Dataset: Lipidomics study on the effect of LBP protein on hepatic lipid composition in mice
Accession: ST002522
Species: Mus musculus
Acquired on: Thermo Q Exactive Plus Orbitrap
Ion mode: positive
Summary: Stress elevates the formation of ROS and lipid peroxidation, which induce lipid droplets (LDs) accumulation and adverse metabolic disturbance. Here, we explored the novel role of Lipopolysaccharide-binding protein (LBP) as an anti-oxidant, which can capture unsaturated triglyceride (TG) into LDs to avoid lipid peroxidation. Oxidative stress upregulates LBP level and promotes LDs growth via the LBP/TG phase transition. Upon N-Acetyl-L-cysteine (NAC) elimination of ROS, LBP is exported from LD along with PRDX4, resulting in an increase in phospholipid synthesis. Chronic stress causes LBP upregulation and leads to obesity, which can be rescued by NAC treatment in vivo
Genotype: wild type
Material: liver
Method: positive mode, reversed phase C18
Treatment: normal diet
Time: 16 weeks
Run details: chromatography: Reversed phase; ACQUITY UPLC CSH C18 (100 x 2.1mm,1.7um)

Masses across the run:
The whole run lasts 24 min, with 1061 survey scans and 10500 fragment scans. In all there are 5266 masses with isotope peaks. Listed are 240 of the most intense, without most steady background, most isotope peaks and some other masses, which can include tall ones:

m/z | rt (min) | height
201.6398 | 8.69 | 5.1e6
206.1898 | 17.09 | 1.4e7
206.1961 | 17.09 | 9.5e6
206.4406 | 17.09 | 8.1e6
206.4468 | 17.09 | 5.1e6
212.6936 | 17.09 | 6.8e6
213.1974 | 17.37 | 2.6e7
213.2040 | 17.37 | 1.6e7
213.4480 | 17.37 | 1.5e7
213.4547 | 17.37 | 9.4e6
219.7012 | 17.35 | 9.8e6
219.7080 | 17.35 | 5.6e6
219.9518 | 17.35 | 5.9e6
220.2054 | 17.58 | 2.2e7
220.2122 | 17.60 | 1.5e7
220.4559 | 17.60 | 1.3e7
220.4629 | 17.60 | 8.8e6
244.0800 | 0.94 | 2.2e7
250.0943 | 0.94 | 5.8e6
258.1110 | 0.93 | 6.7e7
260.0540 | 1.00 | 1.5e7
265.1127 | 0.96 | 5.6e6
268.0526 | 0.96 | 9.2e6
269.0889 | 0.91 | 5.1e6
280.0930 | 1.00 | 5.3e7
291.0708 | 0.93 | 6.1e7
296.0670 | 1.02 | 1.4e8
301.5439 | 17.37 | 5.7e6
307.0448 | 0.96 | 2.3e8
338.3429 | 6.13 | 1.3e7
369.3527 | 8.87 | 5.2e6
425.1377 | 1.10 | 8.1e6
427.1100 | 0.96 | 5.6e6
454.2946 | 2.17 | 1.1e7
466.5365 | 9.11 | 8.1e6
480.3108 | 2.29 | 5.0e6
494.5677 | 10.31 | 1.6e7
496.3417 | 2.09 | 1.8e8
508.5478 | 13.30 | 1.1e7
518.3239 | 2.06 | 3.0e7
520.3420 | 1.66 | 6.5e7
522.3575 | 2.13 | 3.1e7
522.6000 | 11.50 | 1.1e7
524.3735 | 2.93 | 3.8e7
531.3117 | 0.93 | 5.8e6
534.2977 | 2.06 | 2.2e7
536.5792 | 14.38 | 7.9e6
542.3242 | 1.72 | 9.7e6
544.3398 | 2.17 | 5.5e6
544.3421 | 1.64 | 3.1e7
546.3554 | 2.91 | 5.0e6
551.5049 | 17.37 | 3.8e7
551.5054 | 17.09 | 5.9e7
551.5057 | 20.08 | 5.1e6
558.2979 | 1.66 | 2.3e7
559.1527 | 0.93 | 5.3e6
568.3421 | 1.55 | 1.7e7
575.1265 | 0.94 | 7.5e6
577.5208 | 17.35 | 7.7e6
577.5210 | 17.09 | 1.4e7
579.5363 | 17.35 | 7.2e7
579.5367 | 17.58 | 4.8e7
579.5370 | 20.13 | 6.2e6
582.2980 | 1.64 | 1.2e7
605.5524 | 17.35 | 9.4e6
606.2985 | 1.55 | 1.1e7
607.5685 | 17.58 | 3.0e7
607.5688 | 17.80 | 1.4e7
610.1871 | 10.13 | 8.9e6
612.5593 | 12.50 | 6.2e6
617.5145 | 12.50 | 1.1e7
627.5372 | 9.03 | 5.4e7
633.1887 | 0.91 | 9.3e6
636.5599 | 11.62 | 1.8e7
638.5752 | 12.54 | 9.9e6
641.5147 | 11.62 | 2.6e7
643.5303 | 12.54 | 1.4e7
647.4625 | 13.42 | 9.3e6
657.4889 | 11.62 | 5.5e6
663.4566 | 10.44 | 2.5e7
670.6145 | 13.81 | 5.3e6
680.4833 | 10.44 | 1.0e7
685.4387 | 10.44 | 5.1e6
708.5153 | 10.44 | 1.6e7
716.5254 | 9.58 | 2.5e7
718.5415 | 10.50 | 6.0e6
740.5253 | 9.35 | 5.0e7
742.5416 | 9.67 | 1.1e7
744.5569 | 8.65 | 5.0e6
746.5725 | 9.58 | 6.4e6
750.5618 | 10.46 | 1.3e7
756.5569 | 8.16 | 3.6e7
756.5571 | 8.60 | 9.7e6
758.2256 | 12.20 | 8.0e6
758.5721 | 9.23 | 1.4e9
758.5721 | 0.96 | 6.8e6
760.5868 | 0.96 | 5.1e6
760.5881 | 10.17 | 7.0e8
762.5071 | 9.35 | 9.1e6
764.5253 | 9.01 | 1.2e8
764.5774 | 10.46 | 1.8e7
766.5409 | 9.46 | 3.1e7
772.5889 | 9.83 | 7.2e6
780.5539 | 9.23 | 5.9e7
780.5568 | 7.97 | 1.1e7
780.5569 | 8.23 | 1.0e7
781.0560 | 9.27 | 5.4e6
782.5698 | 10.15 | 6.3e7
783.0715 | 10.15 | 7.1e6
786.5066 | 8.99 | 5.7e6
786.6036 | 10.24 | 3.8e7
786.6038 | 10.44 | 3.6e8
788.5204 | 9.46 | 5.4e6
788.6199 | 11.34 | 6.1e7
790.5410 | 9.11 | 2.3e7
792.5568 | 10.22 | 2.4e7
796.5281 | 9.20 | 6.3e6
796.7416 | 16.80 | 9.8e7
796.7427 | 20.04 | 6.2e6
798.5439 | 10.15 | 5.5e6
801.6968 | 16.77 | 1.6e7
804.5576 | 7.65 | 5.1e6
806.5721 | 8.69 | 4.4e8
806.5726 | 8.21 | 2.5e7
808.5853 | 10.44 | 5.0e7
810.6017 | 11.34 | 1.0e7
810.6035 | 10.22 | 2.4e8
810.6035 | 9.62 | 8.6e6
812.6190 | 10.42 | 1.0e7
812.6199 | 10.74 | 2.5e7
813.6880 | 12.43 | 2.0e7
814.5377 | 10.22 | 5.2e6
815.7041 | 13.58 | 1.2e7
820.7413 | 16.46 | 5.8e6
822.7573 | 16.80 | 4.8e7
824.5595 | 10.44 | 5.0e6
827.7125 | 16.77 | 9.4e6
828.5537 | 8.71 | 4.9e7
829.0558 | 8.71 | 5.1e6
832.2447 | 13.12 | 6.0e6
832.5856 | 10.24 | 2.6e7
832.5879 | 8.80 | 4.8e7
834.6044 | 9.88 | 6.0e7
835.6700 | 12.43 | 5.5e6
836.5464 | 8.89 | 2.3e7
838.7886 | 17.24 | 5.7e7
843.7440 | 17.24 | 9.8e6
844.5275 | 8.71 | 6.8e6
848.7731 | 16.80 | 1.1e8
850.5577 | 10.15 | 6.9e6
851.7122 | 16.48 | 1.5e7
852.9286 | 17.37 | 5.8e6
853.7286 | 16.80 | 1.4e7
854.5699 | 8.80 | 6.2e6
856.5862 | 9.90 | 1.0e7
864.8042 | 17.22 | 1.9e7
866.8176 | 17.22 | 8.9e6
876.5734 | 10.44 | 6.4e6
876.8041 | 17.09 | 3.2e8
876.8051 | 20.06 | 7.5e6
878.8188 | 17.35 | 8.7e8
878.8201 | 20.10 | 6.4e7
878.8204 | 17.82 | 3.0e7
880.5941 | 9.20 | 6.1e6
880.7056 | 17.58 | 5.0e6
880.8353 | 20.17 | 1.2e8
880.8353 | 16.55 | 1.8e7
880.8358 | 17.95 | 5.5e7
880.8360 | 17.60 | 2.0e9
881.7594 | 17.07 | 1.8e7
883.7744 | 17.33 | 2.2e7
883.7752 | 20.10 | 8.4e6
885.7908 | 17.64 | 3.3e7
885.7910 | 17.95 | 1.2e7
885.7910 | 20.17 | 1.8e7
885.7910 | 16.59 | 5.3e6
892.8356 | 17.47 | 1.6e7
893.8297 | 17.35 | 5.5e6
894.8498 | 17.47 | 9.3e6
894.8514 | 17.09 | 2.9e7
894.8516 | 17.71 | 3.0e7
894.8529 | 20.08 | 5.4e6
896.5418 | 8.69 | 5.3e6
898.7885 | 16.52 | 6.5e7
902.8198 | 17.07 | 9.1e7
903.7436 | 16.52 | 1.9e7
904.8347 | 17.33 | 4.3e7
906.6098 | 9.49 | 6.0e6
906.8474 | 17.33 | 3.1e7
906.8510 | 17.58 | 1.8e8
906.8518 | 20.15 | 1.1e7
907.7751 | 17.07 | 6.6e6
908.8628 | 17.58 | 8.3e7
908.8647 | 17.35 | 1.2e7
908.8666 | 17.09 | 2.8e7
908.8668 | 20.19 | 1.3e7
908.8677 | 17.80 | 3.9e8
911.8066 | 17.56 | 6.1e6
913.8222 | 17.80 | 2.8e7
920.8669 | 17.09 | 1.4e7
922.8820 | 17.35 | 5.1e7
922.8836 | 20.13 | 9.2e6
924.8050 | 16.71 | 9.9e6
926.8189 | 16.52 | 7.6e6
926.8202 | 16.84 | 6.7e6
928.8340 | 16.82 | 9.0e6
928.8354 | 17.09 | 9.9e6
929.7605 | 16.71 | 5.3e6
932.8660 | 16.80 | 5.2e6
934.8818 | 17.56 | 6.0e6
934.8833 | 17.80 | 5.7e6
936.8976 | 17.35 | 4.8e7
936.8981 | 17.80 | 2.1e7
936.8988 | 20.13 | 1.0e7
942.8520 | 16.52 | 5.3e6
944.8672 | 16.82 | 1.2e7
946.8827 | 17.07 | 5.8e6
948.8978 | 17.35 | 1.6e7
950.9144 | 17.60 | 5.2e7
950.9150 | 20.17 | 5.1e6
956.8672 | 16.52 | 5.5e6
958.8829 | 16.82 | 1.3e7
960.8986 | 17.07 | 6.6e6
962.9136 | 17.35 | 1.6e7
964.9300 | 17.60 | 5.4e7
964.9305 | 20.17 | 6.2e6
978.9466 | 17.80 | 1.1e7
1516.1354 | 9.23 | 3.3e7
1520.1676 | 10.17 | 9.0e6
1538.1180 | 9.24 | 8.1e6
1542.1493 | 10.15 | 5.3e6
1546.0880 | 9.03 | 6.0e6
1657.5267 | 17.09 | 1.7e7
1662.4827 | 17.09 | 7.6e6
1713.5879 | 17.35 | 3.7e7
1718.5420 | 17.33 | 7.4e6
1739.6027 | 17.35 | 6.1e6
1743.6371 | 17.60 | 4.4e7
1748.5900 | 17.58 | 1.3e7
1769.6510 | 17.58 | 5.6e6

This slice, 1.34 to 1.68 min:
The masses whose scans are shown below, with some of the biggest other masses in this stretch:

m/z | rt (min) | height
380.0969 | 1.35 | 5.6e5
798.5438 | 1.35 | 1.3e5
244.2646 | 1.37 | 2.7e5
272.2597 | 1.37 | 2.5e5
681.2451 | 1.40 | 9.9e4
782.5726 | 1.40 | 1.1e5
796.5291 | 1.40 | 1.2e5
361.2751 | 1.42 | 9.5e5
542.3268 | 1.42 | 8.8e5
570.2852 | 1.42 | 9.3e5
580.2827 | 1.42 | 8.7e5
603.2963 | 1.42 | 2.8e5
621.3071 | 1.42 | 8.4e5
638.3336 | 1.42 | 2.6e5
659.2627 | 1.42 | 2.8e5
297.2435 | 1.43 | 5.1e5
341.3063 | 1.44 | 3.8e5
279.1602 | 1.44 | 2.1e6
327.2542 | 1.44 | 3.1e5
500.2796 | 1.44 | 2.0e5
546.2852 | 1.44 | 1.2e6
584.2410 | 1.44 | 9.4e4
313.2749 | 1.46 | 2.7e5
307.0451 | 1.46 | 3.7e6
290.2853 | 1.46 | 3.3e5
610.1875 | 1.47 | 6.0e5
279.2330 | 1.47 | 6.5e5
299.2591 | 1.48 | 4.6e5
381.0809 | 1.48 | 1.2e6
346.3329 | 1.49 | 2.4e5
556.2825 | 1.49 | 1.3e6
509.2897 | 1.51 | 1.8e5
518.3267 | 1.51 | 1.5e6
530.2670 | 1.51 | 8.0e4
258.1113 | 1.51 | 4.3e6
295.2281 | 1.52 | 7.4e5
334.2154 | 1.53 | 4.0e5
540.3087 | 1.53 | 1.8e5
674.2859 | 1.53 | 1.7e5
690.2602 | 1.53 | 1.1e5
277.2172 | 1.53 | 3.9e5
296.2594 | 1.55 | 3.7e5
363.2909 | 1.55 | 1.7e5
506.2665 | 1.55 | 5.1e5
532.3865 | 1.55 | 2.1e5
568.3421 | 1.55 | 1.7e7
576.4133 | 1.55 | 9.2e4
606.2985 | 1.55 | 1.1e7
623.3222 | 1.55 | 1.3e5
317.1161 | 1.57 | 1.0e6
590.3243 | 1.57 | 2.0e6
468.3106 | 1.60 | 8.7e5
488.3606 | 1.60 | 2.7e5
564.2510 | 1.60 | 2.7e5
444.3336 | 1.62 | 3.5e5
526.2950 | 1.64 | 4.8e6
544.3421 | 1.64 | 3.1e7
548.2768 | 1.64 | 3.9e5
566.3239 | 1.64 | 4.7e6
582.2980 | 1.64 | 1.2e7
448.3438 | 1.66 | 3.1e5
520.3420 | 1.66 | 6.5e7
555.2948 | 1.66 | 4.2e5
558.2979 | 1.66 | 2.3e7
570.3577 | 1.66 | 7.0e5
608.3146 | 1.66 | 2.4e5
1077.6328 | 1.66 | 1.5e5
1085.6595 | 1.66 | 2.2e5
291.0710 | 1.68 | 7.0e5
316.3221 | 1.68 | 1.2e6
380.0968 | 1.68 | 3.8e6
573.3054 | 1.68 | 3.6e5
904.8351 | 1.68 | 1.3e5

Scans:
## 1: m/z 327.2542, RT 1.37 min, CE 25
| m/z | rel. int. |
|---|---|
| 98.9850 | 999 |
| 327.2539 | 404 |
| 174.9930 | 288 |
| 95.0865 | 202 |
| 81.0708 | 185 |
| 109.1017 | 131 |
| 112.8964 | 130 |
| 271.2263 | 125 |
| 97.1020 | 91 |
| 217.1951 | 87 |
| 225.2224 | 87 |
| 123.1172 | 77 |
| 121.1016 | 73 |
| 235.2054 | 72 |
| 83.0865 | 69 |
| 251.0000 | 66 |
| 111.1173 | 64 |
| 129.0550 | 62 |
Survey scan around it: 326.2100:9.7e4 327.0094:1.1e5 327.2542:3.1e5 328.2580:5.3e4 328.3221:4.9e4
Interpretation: Ion formula C19H35O4+; adduct and structure open. A better scan would help confirm this.

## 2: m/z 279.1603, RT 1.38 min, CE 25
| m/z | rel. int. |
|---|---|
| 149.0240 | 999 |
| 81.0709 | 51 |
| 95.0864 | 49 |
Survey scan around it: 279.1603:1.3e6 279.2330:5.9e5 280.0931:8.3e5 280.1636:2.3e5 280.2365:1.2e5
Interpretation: Ion C16H23O4+, likely [M+H]+ of C16H22O4; structure open.
Peak assignments:
- m/z 81.0709 C6H9+
- m/z 95.0864 C7H11+
- m/z 149.0240 C8H5O3+

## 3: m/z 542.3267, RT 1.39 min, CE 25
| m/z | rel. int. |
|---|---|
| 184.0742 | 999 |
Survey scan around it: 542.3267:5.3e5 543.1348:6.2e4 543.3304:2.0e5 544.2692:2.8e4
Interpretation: Lipid: LPC 20:5 (C28H48NO7P, [M+H]+). The chain is known only by its carbons and double bonds.
Peak assignments:
- m/z 184.0742 C5H15NO4P+

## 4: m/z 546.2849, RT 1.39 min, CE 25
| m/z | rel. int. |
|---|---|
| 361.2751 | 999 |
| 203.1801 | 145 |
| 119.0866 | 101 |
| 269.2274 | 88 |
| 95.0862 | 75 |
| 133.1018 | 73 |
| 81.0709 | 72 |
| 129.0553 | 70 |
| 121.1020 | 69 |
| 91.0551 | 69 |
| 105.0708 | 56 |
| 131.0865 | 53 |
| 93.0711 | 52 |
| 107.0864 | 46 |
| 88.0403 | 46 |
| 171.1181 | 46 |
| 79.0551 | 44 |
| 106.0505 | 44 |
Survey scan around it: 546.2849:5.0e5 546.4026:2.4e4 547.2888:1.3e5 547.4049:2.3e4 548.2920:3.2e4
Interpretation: Ion formula C26H45NO9P+; adduct and structure open.

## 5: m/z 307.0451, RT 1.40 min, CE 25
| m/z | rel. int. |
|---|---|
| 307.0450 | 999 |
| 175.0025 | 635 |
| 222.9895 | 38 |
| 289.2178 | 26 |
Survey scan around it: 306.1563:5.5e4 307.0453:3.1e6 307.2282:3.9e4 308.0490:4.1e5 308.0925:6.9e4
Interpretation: Tentative formulas, best first: C8H12N4O7P+ 0.18. Precursor loses C5H8O4 to 175.0025.

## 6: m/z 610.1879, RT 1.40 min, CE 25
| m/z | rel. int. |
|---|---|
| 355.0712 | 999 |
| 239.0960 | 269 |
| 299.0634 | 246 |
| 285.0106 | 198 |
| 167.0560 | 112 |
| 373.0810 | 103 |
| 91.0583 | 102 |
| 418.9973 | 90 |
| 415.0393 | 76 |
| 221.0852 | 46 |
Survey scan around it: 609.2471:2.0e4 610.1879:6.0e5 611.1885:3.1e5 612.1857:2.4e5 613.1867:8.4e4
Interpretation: Likely siloxane background ion.

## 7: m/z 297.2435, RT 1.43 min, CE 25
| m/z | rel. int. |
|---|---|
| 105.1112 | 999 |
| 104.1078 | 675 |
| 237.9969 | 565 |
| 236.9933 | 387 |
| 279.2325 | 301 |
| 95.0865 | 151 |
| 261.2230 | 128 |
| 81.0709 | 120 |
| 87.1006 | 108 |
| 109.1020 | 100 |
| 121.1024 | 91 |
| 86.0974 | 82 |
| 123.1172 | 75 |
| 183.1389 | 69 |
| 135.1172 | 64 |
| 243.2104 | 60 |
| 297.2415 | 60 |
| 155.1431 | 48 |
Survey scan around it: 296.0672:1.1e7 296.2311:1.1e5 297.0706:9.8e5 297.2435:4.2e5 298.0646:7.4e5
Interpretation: Ion formula probably C18H33O3+. Some main peaks are unassigned, so the spectrum may be mixed. The spectrum may be mixed.

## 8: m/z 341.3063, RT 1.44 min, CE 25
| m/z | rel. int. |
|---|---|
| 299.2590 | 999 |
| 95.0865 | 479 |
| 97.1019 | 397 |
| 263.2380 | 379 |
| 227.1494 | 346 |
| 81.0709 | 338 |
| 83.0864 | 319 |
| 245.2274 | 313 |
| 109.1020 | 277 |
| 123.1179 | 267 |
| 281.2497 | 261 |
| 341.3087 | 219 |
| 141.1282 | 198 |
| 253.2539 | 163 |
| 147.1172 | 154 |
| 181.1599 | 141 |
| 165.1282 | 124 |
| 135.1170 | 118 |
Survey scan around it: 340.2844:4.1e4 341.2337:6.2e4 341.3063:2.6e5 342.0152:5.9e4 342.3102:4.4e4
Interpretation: Ion C21H41O3+, likely [M+H]+ of C21H40O3; structure open.
Peak assignments:
- m/z 81.0709 C6H9+
- m/z 83.0864 C6H11+
- m/z 95.0865 C7H11+
- m/z 97.1019 C7H13+
- m/z 109.1020 C8H13+
- m/z 123.1179 C9H15+
- m/z 135.1170 C10H15+
- m/z 141.1282 C9H17O+
- m/z 147.1172 C11H15+
- m/z 165.1282 C11H17O+
- m/z 181.1599 C12H21O+
- m/z 253.2539 C17H33O+
- m/z 281.2497 C18H33O2+
- m/z 341.3087 C21H41O3+ (precursor)

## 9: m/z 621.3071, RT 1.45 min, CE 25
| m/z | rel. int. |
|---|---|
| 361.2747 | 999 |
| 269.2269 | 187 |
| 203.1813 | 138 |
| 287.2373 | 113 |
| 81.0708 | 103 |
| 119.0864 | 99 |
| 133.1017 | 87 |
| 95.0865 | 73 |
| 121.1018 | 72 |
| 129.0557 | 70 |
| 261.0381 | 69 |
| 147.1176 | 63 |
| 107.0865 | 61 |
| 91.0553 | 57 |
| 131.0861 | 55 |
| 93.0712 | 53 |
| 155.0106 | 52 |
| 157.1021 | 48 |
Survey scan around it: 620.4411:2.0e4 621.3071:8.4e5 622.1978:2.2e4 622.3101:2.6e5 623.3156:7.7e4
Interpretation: Ion formula C29H50O12P+; adduct and structure open.

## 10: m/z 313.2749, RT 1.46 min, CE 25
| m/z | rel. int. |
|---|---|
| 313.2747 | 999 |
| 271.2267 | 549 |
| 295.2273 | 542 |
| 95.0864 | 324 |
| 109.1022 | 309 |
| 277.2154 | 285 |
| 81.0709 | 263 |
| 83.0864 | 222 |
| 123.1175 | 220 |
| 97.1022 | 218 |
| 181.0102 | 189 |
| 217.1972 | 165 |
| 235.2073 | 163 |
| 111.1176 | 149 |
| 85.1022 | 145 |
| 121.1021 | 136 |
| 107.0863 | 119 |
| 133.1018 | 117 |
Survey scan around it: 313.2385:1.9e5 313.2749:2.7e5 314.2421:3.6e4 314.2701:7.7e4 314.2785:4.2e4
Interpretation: Ion formula C19H37O3+; adduct and structure open.
Peak assignments:
- m/z 81.0709 C6H9+
- m/z 83.0864 C6H11+
- m/z 85.1022 C6H13+
- m/z 95.0864 C7H11+
- m/z 97.1022 C7H13+
- m/z 107.0863 C8H11+
- m/z 109.1022 C8H13+
- m/z 111.1176 C8H15+
- m/z 121.1021 C9H13+
- m/z 123.1175 C9H15+
- m/z 133.1018 C10H13+
- m/z 217.1972 C16H25+
- m/z 235.2073 C16H27O+
- m/z 313.2747 C19H37O3+ (precursor)

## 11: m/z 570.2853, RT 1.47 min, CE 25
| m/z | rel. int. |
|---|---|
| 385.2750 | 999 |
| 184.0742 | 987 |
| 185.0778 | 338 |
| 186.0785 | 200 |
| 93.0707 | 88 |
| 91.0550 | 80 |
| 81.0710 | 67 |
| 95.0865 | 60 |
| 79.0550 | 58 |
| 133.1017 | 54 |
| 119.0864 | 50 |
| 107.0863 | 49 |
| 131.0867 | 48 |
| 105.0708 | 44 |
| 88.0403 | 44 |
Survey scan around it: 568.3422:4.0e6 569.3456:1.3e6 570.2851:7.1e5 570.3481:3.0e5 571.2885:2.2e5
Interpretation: Ion formula C28H45NO9P+; adduct and structure open. A better scan would help confirm this.

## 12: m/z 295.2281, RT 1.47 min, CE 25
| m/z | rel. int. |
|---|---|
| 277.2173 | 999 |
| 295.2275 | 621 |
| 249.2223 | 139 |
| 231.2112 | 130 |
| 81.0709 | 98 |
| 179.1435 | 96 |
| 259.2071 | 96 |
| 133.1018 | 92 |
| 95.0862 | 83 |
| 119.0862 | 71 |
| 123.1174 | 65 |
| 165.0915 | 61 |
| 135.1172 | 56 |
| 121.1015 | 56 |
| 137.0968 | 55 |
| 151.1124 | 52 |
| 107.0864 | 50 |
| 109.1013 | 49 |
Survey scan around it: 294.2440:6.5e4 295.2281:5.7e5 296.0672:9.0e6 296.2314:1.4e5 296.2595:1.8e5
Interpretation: Ion C18H31O3+, likely [M+H]+ of C18H30O3; structure open.

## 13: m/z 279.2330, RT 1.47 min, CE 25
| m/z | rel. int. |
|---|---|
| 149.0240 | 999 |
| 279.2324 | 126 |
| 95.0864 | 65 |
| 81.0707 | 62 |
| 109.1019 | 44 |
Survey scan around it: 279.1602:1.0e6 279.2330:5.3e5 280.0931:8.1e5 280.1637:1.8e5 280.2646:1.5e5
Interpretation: Ion formula C18H31O2+; adduct and structure open. Some main peaks are unassigned, so the spectrum may be mixed. The spectrum may be mixed.

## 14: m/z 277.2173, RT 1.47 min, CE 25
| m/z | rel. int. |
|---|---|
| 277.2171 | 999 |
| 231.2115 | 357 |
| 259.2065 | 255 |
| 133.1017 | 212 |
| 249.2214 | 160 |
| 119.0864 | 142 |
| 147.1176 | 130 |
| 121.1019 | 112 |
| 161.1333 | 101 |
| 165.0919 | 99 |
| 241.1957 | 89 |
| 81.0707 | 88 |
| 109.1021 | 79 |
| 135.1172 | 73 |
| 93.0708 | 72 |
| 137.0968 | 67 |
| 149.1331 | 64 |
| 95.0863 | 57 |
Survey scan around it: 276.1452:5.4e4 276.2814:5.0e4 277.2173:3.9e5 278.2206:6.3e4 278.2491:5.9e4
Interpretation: Ion formula C18H29O2+; adduct and structure open.
Peak assignments:
- m/z 81.0707 C6H9+
- m/z 93.0708 C7H9+
- m/z 95.0863 C7H11+
- m/z 109.1021 C8H13+
- m/z 119.0864 C9H11+
- m/z 121.1019 C9H13+
- m/z 133.1017 C10H13+
- m/z 135.1172 C10H15+
- m/z 137.0968 C9H13O+
- m/z 147.1176 C11H15+
- m/z 149.1331 C11H17+
- m/z 161.1333 C12H17+
- m/z 165.0919 C10H13O2+
- m/z 277.2171 C18H29O2+ (precursor)

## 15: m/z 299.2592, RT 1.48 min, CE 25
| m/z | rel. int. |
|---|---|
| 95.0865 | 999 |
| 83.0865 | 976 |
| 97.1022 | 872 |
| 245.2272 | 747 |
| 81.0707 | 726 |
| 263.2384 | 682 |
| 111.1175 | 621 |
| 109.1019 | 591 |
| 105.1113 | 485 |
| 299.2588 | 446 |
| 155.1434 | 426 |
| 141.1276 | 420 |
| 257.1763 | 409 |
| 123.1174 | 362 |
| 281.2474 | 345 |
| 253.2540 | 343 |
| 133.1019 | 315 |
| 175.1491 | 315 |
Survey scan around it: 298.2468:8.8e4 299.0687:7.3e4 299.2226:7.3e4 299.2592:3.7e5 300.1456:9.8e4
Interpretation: Ion C18H35O3+, likely [M+H]+ of C18H34O3; structure open.
Structure candidates for C18H34O3 [M+H]+, most likely first:
- FA 18:1+1O, CCCCCCCCC1OC1CCCCCCCC(=O)O (11%)
- 10-Oxooctadecanoic acid, CCCCCCCCC(=O)CCCCCCCCC(=O)O (5%)
- 12-Oxooctadecanoic acid, CCCCCCC(=O)CCCCCCCCCCC(=O)O (4%)
- other (80%)
Peak assignments:
- m/z 81.0707 C6H9+
- m/z 83.0865 C6H11+
- m/z 95.0865 C7H11+
- m/z 97.1022 C7H13+
- m/z 109.1019 C8H13+
- m/z 111.1175 C8H15+
- m/z 123.1174 C9H15+
- m/z 133.1019 C10H13+
- m/z 141.1276 C9H17O+
- m/z 155.1434 C10H19O+
- m/z 253.2540 C17H33O+
- m/z 263.2384 C18H31O+
- m/z 299.2588 C18H35O3+ (precursor)

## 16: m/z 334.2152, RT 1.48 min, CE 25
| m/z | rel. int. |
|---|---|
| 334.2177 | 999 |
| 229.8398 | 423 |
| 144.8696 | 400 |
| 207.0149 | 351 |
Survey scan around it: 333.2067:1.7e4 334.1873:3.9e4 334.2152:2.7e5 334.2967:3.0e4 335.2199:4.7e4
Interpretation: Ion formula C18H33KNO2+; adduct and structure open. This ion alone may not settle the call.

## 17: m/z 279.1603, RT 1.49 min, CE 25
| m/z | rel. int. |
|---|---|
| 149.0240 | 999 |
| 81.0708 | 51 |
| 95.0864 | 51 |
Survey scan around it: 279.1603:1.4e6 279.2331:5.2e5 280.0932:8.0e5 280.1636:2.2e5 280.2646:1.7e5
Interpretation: Ion C16H23O4+, likely [M+H]+ of C16H22O4; structure open. Class: Benzene and substituted derivatives.
Peak assignments:
- m/z 81.0708 C6H9+
- m/z 95.0864 C7H11+
- m/z 149.0240 C8H5O3+

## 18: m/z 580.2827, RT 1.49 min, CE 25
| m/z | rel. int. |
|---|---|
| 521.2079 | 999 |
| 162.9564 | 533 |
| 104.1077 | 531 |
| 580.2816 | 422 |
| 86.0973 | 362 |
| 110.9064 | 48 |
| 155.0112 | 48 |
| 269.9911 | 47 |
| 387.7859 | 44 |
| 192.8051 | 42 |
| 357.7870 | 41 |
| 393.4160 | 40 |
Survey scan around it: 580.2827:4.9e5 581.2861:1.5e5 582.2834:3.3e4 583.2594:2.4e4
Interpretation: Elutes with scan 3, and together they fit one molecule, C28H48NO7P, as [M+H]+ there and [M+K]+ here. That would make the ion C28H48KNO7P+.
Peak assignments:
- m/z 86.0973 C5H12N+
- m/z 104.1077 C5H14NO+
- m/z 162.9564 C2H5KO4P+
- m/z 580.2816 C28H48KNO7P+ (precursor)

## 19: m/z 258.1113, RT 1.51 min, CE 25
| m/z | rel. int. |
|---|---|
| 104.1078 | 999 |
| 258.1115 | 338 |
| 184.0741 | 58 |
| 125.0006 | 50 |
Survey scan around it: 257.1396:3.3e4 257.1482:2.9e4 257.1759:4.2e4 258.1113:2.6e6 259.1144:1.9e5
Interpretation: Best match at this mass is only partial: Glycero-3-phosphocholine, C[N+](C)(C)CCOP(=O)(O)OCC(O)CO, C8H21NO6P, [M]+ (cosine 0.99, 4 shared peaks). Tentative formulas, best first: C8H21NO6P+ 0.84; C10H21KNO4+ 0.09. If C8H21NO6P+: peaks explained: 184.0741 C5H15NO4P+, 125.0006 C2H6O4P+, 104.1078 C5H14NO+.

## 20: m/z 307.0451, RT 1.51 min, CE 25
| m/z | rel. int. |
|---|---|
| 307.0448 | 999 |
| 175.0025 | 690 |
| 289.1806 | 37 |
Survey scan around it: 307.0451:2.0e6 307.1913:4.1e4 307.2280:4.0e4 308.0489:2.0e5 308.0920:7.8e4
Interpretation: Tentative formulas, best first: C8H12N4O7P+ 0.38. Precursor loses C5H8O4 to 175.0025.

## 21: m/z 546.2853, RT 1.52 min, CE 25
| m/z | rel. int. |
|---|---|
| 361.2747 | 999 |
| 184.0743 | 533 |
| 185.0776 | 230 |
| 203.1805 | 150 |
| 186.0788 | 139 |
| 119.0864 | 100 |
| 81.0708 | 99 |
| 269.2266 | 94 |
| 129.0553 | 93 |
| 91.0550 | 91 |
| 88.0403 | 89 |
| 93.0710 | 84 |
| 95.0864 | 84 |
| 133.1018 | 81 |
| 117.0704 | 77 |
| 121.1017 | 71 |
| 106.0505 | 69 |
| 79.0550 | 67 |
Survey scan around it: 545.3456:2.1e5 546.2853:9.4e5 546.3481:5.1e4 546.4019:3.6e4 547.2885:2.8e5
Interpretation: Ion formula C26H45NO9P+; adduct and structure open.

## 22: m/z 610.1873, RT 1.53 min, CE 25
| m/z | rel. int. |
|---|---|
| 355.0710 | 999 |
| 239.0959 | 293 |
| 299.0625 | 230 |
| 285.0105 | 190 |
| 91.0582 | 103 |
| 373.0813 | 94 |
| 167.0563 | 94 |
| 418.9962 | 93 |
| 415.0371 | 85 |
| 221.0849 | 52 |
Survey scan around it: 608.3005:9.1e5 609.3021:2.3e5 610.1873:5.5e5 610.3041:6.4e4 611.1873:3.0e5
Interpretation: Likely siloxane background ion.

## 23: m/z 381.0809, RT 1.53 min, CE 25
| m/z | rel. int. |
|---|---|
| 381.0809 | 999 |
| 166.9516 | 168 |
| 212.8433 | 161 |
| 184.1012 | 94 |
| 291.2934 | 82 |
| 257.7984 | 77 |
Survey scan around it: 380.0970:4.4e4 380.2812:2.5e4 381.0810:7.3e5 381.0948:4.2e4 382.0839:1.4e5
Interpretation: Likely inorganic or metal-containing ion.

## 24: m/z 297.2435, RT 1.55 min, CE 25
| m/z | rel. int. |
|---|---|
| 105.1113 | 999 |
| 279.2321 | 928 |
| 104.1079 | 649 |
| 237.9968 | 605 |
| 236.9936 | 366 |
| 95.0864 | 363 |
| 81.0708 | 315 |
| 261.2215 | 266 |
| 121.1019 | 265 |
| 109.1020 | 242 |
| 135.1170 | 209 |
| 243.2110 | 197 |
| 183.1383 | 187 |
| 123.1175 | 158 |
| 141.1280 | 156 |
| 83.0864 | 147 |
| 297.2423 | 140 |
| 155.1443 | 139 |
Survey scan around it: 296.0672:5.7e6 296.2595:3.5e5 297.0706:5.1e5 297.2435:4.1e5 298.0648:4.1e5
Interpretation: Small ions: 155.1443 C10H19O+, 123.1175 C9H15+, 121.1019 C9H13+, 109.1020 C8H13+, 104.1079 C5H14NO+, 95.0864 C7H11+, 83.0864 C6H11+, 81.0708 C6H9+. Commonly read as 104.1079 (choline), though other structures fit. The spectrum may be mixed.

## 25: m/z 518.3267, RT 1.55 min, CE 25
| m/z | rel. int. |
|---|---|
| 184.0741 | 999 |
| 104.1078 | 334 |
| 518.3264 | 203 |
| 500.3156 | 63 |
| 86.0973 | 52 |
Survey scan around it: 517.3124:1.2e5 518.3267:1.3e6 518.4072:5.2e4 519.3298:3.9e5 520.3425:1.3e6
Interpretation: lysophosphatidylcholine; LPC 18:3; C26H48NO7P; [M+H]+.
Peak assignments:
- m/z 86.0973 C5H12N+
- m/z 104.1078 C5H14NO+
- m/z 184.0741 C5H15NO4P+
- m/z 518.3264 C26H49NO7P+ (precursor)

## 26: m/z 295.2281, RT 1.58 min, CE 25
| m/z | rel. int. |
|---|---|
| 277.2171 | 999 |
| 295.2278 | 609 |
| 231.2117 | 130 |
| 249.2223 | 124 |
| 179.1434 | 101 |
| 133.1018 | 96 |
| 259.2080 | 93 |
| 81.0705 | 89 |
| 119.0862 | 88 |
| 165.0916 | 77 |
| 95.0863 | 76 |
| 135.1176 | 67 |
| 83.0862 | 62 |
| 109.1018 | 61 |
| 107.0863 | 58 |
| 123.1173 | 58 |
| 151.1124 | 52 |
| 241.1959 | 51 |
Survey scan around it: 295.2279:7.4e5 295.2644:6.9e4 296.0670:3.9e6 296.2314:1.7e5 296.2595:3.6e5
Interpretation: Ion C18H31O3+, likely [M+H]+ of C18H30O3; structure open.

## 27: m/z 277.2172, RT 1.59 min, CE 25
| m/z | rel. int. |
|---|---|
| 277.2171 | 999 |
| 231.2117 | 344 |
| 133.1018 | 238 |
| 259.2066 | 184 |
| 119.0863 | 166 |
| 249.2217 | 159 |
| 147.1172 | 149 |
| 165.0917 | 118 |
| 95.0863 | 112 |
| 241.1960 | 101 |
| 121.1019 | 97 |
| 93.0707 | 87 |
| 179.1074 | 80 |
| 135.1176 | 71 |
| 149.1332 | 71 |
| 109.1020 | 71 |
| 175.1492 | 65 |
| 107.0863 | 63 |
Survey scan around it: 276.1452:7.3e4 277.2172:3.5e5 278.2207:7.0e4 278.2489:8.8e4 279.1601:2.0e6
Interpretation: Ion formula C18H29O2+; adduct and structure open.
Peak assignments:
- m/z 93.0707 C7H9+
- m/z 95.0863 C7H11+
- m/z 107.0863 C8H11+
- m/z 109.1020 C8H13+
- m/z 119.0863 C9H11+
- m/z 121.1019 C9H13+
- m/z 133.1018 C10H13+
- m/z 135.1176 C10H15+
- m/z 147.1172 C11H15+
- m/z 149.1332 C11H17+
- m/z 165.0917 C10H13O2+
- m/z 175.1492 C13H19+
- m/z 179.1074 C11H15O2+
- m/z 277.2171 C18H29O2+ (precursor)

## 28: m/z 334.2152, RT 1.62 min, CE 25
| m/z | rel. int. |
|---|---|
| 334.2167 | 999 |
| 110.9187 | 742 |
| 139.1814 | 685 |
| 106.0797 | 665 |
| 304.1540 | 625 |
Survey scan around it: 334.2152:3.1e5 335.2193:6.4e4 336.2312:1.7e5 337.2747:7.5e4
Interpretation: Ion formula probably C18H33KNO2+. This ion alone may not settle the call. Some main peaks are unassigned, so the spectrum may be mixed.

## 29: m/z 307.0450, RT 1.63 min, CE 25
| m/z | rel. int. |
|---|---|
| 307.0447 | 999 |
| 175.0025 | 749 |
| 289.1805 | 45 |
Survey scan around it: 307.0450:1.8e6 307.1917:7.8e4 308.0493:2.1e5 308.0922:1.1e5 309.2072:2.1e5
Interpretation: Tentative formulas, best first: C15H12FO4S+ 0.15. Precursor loses C5H8O4 to 175.0025.

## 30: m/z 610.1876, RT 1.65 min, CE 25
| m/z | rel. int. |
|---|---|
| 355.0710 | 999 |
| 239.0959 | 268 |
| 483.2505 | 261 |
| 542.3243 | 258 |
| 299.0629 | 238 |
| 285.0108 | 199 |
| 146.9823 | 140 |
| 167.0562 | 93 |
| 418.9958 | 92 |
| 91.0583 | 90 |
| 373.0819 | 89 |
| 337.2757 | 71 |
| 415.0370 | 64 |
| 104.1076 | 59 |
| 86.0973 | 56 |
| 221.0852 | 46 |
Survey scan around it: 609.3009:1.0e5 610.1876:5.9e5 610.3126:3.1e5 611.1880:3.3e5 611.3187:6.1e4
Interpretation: Likely siloxane background ion. A better scan would help confirm this.

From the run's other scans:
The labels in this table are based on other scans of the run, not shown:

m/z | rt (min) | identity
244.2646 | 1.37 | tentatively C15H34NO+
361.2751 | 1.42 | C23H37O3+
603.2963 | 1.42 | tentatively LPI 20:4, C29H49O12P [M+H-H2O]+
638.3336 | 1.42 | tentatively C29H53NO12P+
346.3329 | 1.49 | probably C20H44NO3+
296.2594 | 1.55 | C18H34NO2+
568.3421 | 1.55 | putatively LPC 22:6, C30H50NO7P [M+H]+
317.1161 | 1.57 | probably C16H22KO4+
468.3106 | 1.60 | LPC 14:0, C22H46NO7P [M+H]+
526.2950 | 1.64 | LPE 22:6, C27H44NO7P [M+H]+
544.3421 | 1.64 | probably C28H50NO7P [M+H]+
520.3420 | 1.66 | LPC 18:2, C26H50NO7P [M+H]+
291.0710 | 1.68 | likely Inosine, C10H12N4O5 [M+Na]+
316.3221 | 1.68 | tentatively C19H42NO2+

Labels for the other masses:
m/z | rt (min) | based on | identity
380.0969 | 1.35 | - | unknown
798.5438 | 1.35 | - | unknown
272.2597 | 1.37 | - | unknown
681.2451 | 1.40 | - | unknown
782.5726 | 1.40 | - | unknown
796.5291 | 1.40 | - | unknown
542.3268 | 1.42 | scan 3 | LPC 20:5, C28H48NO7P [M+H]+
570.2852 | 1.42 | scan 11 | probably C28H45NO9P+
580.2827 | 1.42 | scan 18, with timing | probably [M+K]+ of the molecule that gives 542.3268 (LPC 20:5)
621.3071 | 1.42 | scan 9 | probably C29H50O12P+
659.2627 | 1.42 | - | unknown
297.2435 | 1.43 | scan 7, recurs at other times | tentatively C18H33O3+ (the spectrum may be mixed) (perhaps background, or a peak's tail)
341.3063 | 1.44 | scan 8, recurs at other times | probably C21H40O3 [M+H]+ (perhaps background, or a peak's tail)
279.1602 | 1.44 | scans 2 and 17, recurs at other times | probably C16H22O4 [M+H]+ (perhaps background, or a peak's tail)
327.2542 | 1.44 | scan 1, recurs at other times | probably C19H35O4+ (perhaps background, or a peak's tail)
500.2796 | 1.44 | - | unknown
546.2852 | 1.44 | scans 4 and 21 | probably C26H45NO9P+
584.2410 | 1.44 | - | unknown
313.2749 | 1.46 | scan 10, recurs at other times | C19H37O3+ (perhaps background, or a peak's tail)
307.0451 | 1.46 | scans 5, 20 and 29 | unknown
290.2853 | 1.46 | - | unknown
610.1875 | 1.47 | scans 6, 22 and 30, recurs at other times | probably a siloxane background ion (perhaps background, or a peak's tail)
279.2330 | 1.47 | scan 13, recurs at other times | probably C18H31O2+ (the spectrum may be mixed) (perhaps background, or a peak's tail)
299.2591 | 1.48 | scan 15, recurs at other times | probably C18H34O3 [M+H]+ (perhaps background, or a peak's tail)
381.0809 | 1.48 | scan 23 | probably an inorganic or metal-containing ion
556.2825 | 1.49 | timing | probably [M+K]+ of the molecule that gives 518.3267 (LPC 18:3)
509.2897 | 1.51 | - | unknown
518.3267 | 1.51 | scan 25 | LPC 18:3, C26H48NO7P [M+H]+
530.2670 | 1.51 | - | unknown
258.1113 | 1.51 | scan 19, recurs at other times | unknown (perhaps background, or a peak's tail)
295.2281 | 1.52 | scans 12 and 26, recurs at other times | probably C18H30O3 [M+H]+ (perhaps background, or a peak's tail)
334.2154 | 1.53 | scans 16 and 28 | probably C18H33KNO2+
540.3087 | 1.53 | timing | probably [M+Na]+ of the molecule that gives 518.3267 (LPC 18:3)
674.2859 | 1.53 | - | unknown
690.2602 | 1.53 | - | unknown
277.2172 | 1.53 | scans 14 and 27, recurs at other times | C18H29O2+ (perhaps background, or a peak's tail)
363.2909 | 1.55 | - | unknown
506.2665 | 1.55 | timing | probably [M+K]+ of the molecule that gives 468.3106 (LPC 14:0)
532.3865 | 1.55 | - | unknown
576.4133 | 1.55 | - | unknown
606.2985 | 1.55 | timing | probably [M+K]+ of the molecule that gives 568.3421 (putatively LPC 22:6)
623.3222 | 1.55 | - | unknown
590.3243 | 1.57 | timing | probably [M+Na]+ of the molecule that gives 568.3421 (putatively LPC 22:6)
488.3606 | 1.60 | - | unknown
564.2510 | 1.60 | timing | probably [M+K]+ of the molecule that gives 526.2950 (LPE 22:6)
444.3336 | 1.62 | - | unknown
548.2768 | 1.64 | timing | probably [M+Na]+ of the molecule that gives 526.2950 (LPE 22:6)
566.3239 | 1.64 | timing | probably [M+Na]+ of the molecule that gives 544.3421 (C28H50NO7P)
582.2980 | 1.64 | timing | probably [M+K]+ of the molecule that gives 544.3421 (C28H50NO7P)
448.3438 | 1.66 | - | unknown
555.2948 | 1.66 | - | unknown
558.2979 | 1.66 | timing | probably [M+K]+ of the molecule that gives 520.3420 (LPC 18:2)
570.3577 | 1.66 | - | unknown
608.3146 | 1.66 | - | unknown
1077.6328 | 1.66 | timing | probably [2M+K]+ of the molecule that gives 520.3420 (LPC 18:2)
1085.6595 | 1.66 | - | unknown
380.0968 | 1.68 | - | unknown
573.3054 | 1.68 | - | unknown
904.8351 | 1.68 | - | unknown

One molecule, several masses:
- At 1.42 min, 2 masses probably come from one molecule, LPC 20:5 (C28H48NO7P): 542.3268 [M+H]+ and 580.2827 [M+K]+.
- At 1.51 min, 3 masses probably come from one molecule, LPC 18:3 (C26H48NO7P): 518.3267 [M+H]+, 540.3087 [M+Na]+ and 556.2825 [M+K]+.
- At 1.55 min, 3 masses probably come from one molecule, putatively LPC 22:6 (C30H50NO7P): 568.3421 [M+H]+, 590.3243 [M+Na]+ and 606.2985 [M+K]+.
- At 1.60 min, 2 masses probably come from one molecule, LPC 14:0 (C22H46NO7P): 468.3106 [M+H]+ and 506.2665 [M+K]+.
- At 1.64 min, 3 masses probably come from one molecule, LPE 22:6 (C27H44NO7P): 526.2950 [M+H]+, 548.2768 [M+Na]+ and 564.2510 [M+K]+.
- At 1.64 min, 3 masses probably come from one molecule, C28H50NO7P: 544.3421 [M+H]+, 566.3239 [M+Na]+ and 582.2980 [M+K]+.
- At 1.66 min, 3 masses probably come from one molecule, LPC 18:2 (C26H50NO7P): 520.3420 [M+H]+, 558.2979 [M+K]+ and 1077.6328 [2M+K]+.